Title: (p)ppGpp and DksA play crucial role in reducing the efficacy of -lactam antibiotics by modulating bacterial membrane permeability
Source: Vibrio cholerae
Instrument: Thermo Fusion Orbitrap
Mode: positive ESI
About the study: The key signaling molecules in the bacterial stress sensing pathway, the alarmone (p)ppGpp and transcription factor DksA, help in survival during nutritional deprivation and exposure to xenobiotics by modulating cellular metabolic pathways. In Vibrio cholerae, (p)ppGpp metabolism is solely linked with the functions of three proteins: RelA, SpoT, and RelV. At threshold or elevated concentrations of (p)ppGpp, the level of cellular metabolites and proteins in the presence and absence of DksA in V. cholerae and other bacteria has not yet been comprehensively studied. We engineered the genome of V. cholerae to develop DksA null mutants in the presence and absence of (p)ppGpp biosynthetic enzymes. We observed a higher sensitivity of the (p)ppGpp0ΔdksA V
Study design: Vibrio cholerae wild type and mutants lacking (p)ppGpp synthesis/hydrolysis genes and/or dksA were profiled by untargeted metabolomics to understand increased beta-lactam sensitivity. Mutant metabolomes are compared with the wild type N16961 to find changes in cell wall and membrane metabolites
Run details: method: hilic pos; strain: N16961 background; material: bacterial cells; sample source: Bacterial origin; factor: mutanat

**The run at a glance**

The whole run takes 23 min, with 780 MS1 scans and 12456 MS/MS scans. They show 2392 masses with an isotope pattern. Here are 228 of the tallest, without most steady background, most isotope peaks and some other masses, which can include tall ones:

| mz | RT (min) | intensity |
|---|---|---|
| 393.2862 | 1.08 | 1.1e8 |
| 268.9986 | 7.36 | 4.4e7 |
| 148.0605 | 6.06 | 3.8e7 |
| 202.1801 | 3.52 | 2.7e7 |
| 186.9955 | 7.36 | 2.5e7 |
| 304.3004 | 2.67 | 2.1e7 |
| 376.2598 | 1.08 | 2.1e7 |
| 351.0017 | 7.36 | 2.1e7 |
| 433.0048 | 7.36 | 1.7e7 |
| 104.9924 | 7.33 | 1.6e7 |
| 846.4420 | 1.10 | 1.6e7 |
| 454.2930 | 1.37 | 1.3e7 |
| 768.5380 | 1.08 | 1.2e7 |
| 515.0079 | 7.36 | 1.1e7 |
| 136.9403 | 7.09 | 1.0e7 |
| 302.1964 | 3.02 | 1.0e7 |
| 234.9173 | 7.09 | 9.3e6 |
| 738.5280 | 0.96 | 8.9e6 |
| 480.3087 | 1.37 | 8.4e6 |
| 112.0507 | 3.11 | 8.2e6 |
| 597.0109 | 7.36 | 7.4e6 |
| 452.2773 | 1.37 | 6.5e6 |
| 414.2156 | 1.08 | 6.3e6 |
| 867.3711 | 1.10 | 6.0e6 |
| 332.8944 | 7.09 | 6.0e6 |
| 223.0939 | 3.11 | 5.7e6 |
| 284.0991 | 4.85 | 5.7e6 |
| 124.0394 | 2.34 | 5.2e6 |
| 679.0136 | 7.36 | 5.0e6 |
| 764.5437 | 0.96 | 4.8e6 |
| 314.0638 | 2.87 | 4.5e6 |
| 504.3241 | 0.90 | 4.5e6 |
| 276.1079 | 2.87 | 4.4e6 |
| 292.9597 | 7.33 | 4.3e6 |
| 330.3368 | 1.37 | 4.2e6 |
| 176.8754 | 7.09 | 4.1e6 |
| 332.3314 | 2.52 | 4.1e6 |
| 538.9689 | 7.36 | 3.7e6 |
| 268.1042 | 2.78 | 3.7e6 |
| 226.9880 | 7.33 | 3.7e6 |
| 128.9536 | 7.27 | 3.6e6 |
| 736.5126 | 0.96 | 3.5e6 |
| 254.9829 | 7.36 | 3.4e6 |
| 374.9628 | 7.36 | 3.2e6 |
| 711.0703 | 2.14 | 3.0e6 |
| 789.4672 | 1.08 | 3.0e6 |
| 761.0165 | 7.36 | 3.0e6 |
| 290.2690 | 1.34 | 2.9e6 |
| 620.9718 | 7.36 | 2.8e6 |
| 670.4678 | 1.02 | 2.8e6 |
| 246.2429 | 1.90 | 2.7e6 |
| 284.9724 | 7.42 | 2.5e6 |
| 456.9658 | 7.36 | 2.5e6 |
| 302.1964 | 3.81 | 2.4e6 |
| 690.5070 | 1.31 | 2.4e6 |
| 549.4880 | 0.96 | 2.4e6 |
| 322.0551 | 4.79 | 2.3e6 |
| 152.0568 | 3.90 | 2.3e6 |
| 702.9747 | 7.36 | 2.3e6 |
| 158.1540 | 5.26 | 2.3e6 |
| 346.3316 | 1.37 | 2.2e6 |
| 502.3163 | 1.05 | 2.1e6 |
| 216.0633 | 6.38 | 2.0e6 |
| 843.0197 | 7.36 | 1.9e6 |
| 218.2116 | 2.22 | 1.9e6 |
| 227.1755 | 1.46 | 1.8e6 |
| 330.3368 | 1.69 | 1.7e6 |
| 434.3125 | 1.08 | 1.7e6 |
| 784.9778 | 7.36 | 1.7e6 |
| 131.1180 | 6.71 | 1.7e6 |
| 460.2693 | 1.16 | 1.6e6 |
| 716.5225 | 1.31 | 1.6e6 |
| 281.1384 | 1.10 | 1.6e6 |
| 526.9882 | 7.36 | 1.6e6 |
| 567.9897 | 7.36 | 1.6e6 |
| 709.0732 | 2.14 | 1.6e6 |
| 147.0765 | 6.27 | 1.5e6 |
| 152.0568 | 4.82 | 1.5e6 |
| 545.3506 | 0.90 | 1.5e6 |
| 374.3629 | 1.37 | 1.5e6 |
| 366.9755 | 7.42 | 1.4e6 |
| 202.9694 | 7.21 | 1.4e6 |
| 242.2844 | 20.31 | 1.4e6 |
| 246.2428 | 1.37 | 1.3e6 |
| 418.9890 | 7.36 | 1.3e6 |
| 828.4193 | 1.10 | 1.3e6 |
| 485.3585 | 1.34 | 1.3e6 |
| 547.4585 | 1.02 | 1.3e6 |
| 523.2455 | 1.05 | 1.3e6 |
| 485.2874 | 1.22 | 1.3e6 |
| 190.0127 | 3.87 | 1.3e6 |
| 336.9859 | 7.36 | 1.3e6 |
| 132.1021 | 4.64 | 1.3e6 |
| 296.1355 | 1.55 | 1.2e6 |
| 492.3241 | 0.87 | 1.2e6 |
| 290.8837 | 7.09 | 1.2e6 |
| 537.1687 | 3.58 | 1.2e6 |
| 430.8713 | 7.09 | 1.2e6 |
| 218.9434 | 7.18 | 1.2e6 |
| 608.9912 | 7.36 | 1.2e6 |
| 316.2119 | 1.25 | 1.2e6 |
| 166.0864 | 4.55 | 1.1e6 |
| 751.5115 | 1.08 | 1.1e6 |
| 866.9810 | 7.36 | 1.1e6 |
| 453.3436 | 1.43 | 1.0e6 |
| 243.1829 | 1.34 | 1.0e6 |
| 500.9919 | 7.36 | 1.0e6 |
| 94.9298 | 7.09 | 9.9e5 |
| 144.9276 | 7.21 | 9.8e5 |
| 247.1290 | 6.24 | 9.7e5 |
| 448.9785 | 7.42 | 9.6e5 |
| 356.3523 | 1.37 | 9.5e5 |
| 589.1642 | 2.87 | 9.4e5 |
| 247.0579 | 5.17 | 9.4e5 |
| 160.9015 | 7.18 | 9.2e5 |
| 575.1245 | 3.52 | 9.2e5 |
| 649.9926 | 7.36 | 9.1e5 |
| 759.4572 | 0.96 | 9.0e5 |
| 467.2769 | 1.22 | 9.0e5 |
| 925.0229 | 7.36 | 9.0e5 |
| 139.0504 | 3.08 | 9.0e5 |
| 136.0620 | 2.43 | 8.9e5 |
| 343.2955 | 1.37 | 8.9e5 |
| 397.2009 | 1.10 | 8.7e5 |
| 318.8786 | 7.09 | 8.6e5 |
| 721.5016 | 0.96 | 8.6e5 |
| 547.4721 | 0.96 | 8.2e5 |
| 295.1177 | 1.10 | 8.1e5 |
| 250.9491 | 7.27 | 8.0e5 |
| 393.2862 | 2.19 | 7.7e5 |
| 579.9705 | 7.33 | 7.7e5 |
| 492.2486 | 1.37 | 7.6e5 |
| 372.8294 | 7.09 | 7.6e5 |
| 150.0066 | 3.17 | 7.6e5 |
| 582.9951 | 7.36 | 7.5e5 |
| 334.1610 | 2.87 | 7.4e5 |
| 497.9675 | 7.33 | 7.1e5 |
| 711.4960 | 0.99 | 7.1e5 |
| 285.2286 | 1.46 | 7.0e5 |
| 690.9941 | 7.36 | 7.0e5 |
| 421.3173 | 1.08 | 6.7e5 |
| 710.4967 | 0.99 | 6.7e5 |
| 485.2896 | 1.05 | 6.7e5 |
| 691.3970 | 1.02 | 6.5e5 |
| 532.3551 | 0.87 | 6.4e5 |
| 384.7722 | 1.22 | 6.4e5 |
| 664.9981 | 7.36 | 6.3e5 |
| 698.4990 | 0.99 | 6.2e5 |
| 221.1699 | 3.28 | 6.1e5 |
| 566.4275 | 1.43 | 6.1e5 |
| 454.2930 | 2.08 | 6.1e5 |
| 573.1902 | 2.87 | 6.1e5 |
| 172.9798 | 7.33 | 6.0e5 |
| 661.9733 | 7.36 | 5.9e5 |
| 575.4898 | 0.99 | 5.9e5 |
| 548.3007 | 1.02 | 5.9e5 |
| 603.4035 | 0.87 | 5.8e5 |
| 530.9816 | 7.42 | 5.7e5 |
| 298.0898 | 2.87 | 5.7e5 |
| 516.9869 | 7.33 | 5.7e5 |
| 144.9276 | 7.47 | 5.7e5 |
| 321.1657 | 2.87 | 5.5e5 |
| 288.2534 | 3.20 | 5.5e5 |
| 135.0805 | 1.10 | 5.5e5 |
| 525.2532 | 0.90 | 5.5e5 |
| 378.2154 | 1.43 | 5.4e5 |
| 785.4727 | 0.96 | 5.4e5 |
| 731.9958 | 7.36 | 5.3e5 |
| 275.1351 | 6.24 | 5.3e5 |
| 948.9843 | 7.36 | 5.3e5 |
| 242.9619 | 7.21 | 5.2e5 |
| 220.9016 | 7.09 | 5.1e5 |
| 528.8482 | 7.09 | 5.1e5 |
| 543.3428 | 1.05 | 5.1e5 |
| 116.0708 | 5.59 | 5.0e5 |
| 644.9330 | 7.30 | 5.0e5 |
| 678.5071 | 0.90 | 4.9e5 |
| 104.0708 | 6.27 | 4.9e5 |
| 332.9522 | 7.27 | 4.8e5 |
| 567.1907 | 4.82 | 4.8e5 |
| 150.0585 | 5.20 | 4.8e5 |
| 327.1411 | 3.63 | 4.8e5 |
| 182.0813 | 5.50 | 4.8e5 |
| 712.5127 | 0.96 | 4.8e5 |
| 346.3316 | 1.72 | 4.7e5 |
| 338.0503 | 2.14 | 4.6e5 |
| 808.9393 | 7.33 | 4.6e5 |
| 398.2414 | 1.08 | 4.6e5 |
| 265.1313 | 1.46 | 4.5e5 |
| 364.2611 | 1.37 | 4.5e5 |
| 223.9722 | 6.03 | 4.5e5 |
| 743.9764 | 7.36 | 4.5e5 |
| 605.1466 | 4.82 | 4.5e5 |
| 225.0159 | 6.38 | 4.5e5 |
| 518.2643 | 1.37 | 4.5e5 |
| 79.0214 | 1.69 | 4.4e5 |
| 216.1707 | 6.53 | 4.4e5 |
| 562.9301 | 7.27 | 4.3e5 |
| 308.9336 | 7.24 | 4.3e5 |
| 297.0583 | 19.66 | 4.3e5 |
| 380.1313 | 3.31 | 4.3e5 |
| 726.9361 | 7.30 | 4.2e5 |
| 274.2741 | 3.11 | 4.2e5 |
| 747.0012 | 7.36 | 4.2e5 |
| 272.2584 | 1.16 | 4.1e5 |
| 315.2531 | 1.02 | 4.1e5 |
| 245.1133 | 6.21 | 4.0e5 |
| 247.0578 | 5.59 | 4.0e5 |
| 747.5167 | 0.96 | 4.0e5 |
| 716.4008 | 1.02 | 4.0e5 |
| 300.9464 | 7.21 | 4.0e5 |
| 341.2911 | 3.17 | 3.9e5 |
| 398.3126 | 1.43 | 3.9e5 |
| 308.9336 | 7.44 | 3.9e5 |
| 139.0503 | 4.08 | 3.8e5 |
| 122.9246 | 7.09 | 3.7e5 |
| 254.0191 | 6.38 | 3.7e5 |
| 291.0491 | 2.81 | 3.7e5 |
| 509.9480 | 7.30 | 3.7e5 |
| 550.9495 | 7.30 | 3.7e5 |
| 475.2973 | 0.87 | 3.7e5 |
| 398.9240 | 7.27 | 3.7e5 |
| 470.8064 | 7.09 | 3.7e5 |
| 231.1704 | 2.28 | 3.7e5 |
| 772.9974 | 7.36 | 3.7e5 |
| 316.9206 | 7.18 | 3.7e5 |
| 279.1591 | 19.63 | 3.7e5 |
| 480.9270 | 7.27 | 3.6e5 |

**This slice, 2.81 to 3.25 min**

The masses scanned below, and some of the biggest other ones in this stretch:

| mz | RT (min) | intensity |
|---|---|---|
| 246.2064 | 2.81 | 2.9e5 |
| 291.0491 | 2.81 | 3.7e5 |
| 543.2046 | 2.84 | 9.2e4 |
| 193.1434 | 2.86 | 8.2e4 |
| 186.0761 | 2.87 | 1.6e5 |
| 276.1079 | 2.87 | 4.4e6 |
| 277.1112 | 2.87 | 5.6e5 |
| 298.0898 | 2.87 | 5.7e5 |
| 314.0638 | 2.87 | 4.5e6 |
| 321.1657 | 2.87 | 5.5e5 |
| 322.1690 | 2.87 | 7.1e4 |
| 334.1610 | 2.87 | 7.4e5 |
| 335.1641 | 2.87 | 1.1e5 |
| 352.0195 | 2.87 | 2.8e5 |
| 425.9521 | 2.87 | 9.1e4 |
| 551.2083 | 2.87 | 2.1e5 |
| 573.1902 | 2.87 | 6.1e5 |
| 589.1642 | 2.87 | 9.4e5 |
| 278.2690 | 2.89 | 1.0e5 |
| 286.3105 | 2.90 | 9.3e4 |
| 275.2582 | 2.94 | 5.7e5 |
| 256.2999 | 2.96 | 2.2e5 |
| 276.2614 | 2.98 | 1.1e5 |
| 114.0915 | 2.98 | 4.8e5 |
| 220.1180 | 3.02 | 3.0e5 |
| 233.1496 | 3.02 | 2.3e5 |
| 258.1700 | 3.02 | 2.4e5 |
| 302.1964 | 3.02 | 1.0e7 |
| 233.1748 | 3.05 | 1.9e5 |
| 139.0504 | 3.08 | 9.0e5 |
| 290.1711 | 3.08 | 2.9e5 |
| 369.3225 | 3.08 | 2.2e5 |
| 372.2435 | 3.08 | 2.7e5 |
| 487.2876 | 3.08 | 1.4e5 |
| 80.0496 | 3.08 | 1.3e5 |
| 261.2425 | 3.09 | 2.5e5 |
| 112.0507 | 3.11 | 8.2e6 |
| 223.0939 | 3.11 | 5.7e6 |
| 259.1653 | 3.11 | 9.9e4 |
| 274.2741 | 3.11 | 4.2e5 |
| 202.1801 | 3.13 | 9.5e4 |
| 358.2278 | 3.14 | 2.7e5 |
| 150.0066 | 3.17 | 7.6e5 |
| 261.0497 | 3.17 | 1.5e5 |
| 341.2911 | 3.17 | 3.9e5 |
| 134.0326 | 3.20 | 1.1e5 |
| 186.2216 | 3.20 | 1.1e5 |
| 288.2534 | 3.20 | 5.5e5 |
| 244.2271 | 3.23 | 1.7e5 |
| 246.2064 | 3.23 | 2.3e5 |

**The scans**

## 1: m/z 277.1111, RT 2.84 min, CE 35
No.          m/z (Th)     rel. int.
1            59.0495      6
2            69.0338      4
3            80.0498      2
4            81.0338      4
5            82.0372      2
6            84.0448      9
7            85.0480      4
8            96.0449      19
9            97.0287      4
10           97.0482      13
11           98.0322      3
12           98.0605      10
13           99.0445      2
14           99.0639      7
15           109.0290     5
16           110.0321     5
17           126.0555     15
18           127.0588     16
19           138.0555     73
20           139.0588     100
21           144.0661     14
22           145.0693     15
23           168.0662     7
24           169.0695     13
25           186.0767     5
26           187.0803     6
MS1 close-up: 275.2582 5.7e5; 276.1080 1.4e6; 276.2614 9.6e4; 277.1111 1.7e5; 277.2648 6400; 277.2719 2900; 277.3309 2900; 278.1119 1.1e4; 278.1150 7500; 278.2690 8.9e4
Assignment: Ion formula C11H18NO7+; adduct and structure open. What was isolated is the M+1 isotope of that ion.

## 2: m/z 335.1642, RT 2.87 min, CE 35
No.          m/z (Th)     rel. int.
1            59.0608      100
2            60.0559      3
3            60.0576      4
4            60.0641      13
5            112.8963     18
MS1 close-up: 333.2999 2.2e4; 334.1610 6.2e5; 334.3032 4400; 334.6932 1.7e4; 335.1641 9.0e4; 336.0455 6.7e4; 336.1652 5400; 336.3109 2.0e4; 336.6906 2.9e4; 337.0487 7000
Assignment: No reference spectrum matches. Ranked ion formulas (unconfirmed): C17H24ClN4O+, score 0.15.

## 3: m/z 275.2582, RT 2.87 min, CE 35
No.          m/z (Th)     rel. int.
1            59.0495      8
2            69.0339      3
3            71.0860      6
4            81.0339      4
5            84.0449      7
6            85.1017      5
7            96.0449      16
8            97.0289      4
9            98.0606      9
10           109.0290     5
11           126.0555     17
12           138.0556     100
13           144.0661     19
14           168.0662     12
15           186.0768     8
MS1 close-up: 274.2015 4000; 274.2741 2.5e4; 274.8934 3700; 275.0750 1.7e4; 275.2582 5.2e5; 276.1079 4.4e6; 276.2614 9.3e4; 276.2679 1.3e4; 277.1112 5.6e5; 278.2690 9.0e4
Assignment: Ion C16H35O3+, likely [M+H]+ of C16H34O3; structure open. Some main peaks are unassigned, so the spectrum may be mixed.

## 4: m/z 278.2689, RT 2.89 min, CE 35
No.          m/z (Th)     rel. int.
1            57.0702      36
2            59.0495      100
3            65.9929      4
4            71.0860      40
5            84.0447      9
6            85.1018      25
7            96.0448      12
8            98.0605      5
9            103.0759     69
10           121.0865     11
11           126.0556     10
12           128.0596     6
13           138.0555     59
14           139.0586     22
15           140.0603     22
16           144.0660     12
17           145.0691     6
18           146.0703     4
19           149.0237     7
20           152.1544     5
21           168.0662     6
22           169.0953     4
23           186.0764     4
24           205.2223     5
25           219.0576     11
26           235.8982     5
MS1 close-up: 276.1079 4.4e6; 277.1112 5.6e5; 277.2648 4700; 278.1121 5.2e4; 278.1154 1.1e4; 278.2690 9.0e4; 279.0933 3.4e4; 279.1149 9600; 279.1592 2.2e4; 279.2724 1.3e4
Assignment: Tentatively 1-[2-(2-methoxyethoxy)ethoxy]decane, CCCCCCCCCCOCCOCCOC or a related isomer (C15H32O3, [M+NH4]+). Confidence 0.63.
Annotated peaks: 121.0865: C5H13O3+; 103.0759: C5H11O2+; 85.1018: C6H13+; 71.0860: C5H11+; 59.0495: C3H7O+; 57.0702: C4H9+

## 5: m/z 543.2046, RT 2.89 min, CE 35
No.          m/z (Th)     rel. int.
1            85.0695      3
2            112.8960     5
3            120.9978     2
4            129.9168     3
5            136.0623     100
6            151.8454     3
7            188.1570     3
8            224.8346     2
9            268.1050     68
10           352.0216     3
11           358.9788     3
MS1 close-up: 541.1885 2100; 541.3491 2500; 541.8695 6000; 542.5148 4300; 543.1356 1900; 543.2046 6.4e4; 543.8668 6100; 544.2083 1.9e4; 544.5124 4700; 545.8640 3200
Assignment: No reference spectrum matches. Formula: undetermined.

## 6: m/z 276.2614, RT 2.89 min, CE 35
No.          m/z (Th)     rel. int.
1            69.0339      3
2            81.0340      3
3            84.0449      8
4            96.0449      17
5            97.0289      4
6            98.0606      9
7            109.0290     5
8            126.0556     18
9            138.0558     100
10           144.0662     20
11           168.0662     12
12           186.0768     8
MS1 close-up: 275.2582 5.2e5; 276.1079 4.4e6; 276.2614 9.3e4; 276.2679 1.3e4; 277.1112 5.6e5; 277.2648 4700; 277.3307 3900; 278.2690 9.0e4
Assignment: Best ion formula, uncertain: C16H35O3+. What was isolated is the M+1 isotope of that ion. The spectrum may be mixed.

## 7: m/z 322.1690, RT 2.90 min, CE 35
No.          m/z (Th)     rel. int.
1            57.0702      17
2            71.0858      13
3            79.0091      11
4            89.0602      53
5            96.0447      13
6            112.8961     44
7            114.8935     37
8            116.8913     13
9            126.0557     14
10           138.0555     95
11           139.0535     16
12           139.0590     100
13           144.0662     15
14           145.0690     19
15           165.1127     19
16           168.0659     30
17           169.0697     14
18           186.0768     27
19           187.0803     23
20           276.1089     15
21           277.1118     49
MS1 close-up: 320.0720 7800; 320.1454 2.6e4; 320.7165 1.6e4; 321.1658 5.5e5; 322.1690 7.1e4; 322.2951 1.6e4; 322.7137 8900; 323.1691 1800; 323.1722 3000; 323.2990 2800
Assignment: Ion formula C13H25N2O7+; adduct and structure open. What was isolated is the M+1 isotope of that ion.

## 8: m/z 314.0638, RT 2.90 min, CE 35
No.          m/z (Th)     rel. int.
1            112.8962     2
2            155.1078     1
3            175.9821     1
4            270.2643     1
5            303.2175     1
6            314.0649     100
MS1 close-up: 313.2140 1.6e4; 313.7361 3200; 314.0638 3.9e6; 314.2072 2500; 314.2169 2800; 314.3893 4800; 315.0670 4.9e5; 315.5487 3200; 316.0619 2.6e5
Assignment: Ion formula C11H17KNO7+; adduct and structure open. Another ion of the same compound would help confirm this.

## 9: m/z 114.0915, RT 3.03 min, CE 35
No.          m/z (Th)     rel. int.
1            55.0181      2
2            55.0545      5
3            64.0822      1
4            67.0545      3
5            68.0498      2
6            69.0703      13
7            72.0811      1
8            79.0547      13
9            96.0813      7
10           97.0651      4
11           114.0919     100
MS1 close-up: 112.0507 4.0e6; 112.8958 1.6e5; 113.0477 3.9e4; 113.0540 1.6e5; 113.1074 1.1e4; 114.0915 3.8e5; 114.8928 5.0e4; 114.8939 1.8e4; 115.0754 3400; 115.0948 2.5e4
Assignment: Ion formula C6H12NO+; adduct and structure open. Confidence 1.00.
Annotated peaks: 114.0919: C6H12NO+ (precursor); 97.0651: C6H9O+ (loss of NH3); 96.0813: C6H10N+ (loss of H2O); 79.0547: C6H7+ (loss of H2O + NH3); 72.0811: C4H10N+ (loss of C2H2O); 69.0703: C5H9+ (loss of CH3NO); 68.0498: C4H6N+ (loss of C2H6O); 67.0545: C5H7+ (loss of CH5NO); 55.0545: C4H7+ (loss of C2H5NO); 55.0181: C3H3O+ (loss of C3H9N)

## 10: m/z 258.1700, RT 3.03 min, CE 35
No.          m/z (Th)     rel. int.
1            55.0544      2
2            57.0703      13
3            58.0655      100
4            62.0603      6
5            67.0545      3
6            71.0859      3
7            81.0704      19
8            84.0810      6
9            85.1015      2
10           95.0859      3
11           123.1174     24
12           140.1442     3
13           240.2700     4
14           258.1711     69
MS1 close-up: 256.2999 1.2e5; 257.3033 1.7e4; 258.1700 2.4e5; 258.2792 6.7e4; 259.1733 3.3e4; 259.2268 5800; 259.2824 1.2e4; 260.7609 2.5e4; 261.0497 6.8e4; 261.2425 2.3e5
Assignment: Ion C13H24NO4+, likely [M+H]+ of C13H23NO4; structure open. Confidence 0.97.
Annotated peaks: 258.1711: C13H24NO4+ (precursor); 123.1174: C9H15+; 84.0810: C5H10N+; 81.0704: C6H9+; 62.0603: C2H8NO+; 58.0655: C3H8N+; 57.0703: C4H9+
Ranked candidates for C13H23NO4 [M+H]+: 4-oxo-4-(2,2,6,6-tetramethylpiperidin-4-yl)oxybutanoic acid, CC1(C)CC(OC(=O)CCC(=O)O)CC(C)(C)N1 23%; COC(=O)CC(=O)OC1CC(C)(C)NC(C)(C)C1 7%; something else 70%

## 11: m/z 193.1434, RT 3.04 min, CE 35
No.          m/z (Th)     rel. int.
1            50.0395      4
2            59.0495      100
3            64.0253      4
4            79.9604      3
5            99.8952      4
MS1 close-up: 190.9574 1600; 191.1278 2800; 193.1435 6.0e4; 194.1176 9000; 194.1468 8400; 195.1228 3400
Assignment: Ion formula C9H21O4+; adduct and structure open. Confidence 0.93.
Annotated peaks: 59.0495: C3H7O+

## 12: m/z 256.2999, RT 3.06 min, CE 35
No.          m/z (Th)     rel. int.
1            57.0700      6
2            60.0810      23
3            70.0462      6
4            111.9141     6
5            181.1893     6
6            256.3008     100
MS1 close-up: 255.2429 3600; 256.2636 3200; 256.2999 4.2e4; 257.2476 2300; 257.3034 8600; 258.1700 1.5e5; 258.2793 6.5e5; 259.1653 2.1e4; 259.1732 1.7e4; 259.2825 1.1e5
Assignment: Ion formula C17H38N+; adduct and structure open. Confidence 1.00. Likely class: Organonitrogen compounds.
Annotated peaks: 256.3008: C17H38N+ (precursor); 60.0810: C3H10N+; 57.0700: C4H9+

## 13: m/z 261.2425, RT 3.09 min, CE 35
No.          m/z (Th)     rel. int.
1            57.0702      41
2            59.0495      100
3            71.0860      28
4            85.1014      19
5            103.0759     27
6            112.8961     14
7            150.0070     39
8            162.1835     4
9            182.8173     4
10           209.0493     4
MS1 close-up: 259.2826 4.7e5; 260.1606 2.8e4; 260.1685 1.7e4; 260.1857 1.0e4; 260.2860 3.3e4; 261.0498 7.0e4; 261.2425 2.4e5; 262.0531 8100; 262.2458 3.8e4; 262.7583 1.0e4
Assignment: Ion C15H33O3+, likely [M+H]+ of C15H32O3; structure open. Confidence 0.96.
Annotated peaks: 103.0759: C5H11O2+; 85.1014: C6H13+; 71.0860: C5H11+; 59.0495: C3H7O+; 57.0702: C4H9+
Ranked candidates for C15H32O3 [M+H]+: 1-[2-(2-methoxyethoxy)ethoxy]decane, CCCCCCCCCCOCCOCCOC 45%; something else 55%

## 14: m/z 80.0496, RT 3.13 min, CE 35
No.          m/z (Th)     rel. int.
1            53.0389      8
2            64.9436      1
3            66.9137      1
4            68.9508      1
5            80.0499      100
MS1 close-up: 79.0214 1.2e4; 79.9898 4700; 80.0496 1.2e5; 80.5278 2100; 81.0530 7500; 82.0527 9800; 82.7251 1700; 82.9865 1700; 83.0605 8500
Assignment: Ion formula C5H6N+; adduct and structure open. Confidence 1.00.
Annotated peaks: 80.0499: C5H6N+ (precursor); 53.0389: C4H5+ (loss of HCN)

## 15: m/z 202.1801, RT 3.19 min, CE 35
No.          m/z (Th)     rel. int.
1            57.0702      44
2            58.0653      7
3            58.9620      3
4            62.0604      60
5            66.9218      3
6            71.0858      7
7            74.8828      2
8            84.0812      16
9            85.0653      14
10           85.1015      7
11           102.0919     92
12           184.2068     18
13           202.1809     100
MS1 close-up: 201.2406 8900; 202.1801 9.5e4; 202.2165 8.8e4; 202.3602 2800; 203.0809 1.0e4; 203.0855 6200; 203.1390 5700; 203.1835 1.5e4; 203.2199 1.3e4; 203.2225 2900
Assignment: Level 3: C11H23NO2 | [M+H]+ | 4-Hydroxy-1-(2-hydroxyethyl)-2,2,6,6-tetramethylpiperidine or isomer | C1(O)CC(C)(C)N(CCO)C(C)(C)C1.
Annotated peaks: 202.1809: C11H24NO2+ (precursor); 102.0919: C5H12NO+; 85.0653: C5H9O+; 84.0812: C5H10N+; 62.0604: C2H8NO+; 58.0653: C3H8N+; 57.0702: C4H9+

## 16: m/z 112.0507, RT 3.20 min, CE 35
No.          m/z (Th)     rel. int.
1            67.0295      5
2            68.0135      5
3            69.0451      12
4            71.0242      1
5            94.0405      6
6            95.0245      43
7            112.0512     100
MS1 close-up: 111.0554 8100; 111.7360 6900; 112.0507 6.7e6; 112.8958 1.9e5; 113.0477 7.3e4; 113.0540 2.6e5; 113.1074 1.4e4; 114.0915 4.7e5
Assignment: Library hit: Cytosine; C4H5N3O; [M+H]+; N=c1ccnc(O)[nH]1. No standard was run, so an isomer is possible.
Annotated peaks: 112.0512: C4H6N3O+ (precursor); 95.0245: C4H3N2O+ (loss of NH3); 94.0405: C4H4N3+ (loss of H2O); 71.0242: C2H3N2O+ (loss of C2H3N); 69.0451: C3H5N2+ (loss of HNCO); 68.0135: C3H2NO+ (loss of CH4N2); 67.0295: C3H3N2+ (loss of CH3NO)

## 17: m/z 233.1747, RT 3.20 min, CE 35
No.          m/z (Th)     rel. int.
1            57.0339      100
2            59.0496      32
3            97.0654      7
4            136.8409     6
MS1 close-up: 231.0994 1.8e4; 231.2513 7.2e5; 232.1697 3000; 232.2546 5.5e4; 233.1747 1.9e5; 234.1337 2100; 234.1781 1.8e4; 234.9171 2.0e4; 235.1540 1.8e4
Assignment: Ion formula C12H25O4+; adduct and structure open. Confidence 0.99.
Annotated peaks: 97.0654: C6H9O+; 59.0496: C3H7O+; 57.0339: C3H5O+

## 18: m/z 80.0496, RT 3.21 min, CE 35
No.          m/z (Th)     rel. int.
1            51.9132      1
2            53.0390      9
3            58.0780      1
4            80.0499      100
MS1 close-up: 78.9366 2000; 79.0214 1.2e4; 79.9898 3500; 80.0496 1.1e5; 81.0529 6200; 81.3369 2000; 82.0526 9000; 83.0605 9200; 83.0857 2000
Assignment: Ion formula C5H6N+; adduct and structure open. Confidence 1.00.
Annotated peaks: 80.0499: C5H6N+ (precursor); 53.0390: C4H5+ (loss of HCN)

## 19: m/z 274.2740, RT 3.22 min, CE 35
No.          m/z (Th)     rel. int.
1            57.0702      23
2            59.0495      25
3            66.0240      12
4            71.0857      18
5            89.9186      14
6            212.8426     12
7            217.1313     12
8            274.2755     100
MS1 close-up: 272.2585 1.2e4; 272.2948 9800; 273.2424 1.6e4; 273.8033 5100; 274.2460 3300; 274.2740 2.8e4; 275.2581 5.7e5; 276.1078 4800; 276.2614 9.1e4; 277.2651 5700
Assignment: Ion formula C16H36NO2+; adduct and structure open. Confidence 0.98.
Annotated peaks: 274.2755: C16H36NO2+ (precursor); 71.0857: C5H11+; 59.0495: C3H7O+; 57.0702: C4H9+

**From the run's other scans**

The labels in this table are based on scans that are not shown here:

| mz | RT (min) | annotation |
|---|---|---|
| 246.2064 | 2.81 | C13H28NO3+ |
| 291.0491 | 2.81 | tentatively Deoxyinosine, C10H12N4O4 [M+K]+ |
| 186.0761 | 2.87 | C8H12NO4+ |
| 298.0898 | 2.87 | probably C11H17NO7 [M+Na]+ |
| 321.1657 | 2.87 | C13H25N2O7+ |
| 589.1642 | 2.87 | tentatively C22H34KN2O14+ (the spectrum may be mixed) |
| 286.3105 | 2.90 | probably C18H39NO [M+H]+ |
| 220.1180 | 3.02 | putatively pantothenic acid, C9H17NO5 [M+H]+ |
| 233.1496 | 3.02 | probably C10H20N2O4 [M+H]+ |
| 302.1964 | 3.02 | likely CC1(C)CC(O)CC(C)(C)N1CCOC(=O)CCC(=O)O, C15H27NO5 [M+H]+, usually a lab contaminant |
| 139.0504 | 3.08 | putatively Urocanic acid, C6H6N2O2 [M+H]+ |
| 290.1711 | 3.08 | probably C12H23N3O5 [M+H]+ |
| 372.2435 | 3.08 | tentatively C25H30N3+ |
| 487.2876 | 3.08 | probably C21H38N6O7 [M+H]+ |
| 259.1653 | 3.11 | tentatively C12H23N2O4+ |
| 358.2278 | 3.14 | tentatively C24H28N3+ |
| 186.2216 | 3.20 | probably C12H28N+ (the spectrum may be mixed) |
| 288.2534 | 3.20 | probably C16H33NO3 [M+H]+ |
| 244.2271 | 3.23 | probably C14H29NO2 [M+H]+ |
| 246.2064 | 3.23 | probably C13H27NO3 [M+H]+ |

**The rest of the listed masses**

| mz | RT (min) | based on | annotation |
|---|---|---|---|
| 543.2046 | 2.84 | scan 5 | unknown |
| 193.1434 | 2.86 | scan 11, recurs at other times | C9H21O4+ (perhaps background, or a peak's tail) |
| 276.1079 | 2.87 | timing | probably [M+H]+ of the molecule that gives 298.0898 (C11H17NO7) |
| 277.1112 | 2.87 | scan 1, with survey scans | probably an isotope peak of 276.1079 |
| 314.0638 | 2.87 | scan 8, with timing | probably [M+K]+ of the molecule that gives 298.0898 (C11H17NO7) |
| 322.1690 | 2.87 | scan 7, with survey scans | probably an isotope peak of 321.1657 |
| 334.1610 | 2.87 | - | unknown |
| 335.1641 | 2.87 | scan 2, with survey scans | probably an isotope peak of 334.1610 |
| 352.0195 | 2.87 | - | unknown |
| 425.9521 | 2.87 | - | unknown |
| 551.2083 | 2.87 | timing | probably [2M+H]+ of the molecule that gives 298.0898 (C11H17NO7) |
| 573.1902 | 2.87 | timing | probably [2M+Na]+ of the molecule that gives 298.0898 (C11H17NO7) |
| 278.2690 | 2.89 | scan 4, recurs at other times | tentatively 1-[2-(2-methoxyethoxy)ethoxy]decane or an isomer, C15H32O3 [M+NH4]+, usually a lab contaminant (perhaps background, or a peak's tail) |
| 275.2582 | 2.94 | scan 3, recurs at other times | probably C16H34O3 [M+H]+ (the spectrum may be mixed) (perhaps background, or a peak's tail) |
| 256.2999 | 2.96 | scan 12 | C17H38N+ |
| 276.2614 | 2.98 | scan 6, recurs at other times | perhaps an isotope peak of C16H35O3+ (perhaps background, or a peak's tail) |
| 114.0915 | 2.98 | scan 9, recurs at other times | C6H12NO+ (perhaps background, or a peak's tail) |
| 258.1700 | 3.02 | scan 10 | probably C13H23NO4 [M+H]+ |
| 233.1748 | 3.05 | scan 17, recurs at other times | C12H25O4+ (perhaps background, or a peak's tail) |
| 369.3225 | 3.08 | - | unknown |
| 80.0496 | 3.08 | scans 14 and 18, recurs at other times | C5H6N+ (perhaps background, or a peak's tail) |
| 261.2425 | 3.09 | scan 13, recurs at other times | probably C15H32O3 [M+H]+ (perhaps background, or a peak's tail) |
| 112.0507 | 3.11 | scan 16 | putatively Cytosine, C4H5N3O [M+H]+ |
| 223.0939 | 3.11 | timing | probably [2M+H]+ of the molecule that gives 112.0507 (putatively Cytosine) |
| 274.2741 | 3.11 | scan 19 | C16H36NO2+ |
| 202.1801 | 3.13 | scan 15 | tentatively 4-Hydroxy-1-(2-hydroxyethyl)-2,2,6,6-tetramethylpiperidine or an isomer, C11H23NO2 [M+H]+, usually a lab contaminant |
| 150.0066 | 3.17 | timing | probably [M+K]+ of the molecule that gives 112.0507 (putatively Cytosine) |
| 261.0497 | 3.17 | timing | probably [2M+K]+ of the molecule that gives 112.0507 (putatively Cytosine) |
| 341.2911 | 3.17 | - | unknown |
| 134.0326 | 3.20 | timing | probably [M+Na]+ of the molecule that gives 112.0507 (putatively Cytosine) |

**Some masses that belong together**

- At 2.87 min, 5 masses probably come from one molecule, C11H17NO7: 298.0898 [M+Na]+, 276.1079 [M+H]+, 314.0638 [M+K]+, 551.2083 [2M+H]+ and 573.1902 [2M+Na]+.
- At 3.11 min, 5 masses probably come from one molecule, putatively Cytosine (C4H5N3O): 112.0507 [M+H]+, 134.0326 [M+Na]+, 150.0066 [M+K]+, 223.0939 [2M+H]+ and 261.0497 [2M+K]+.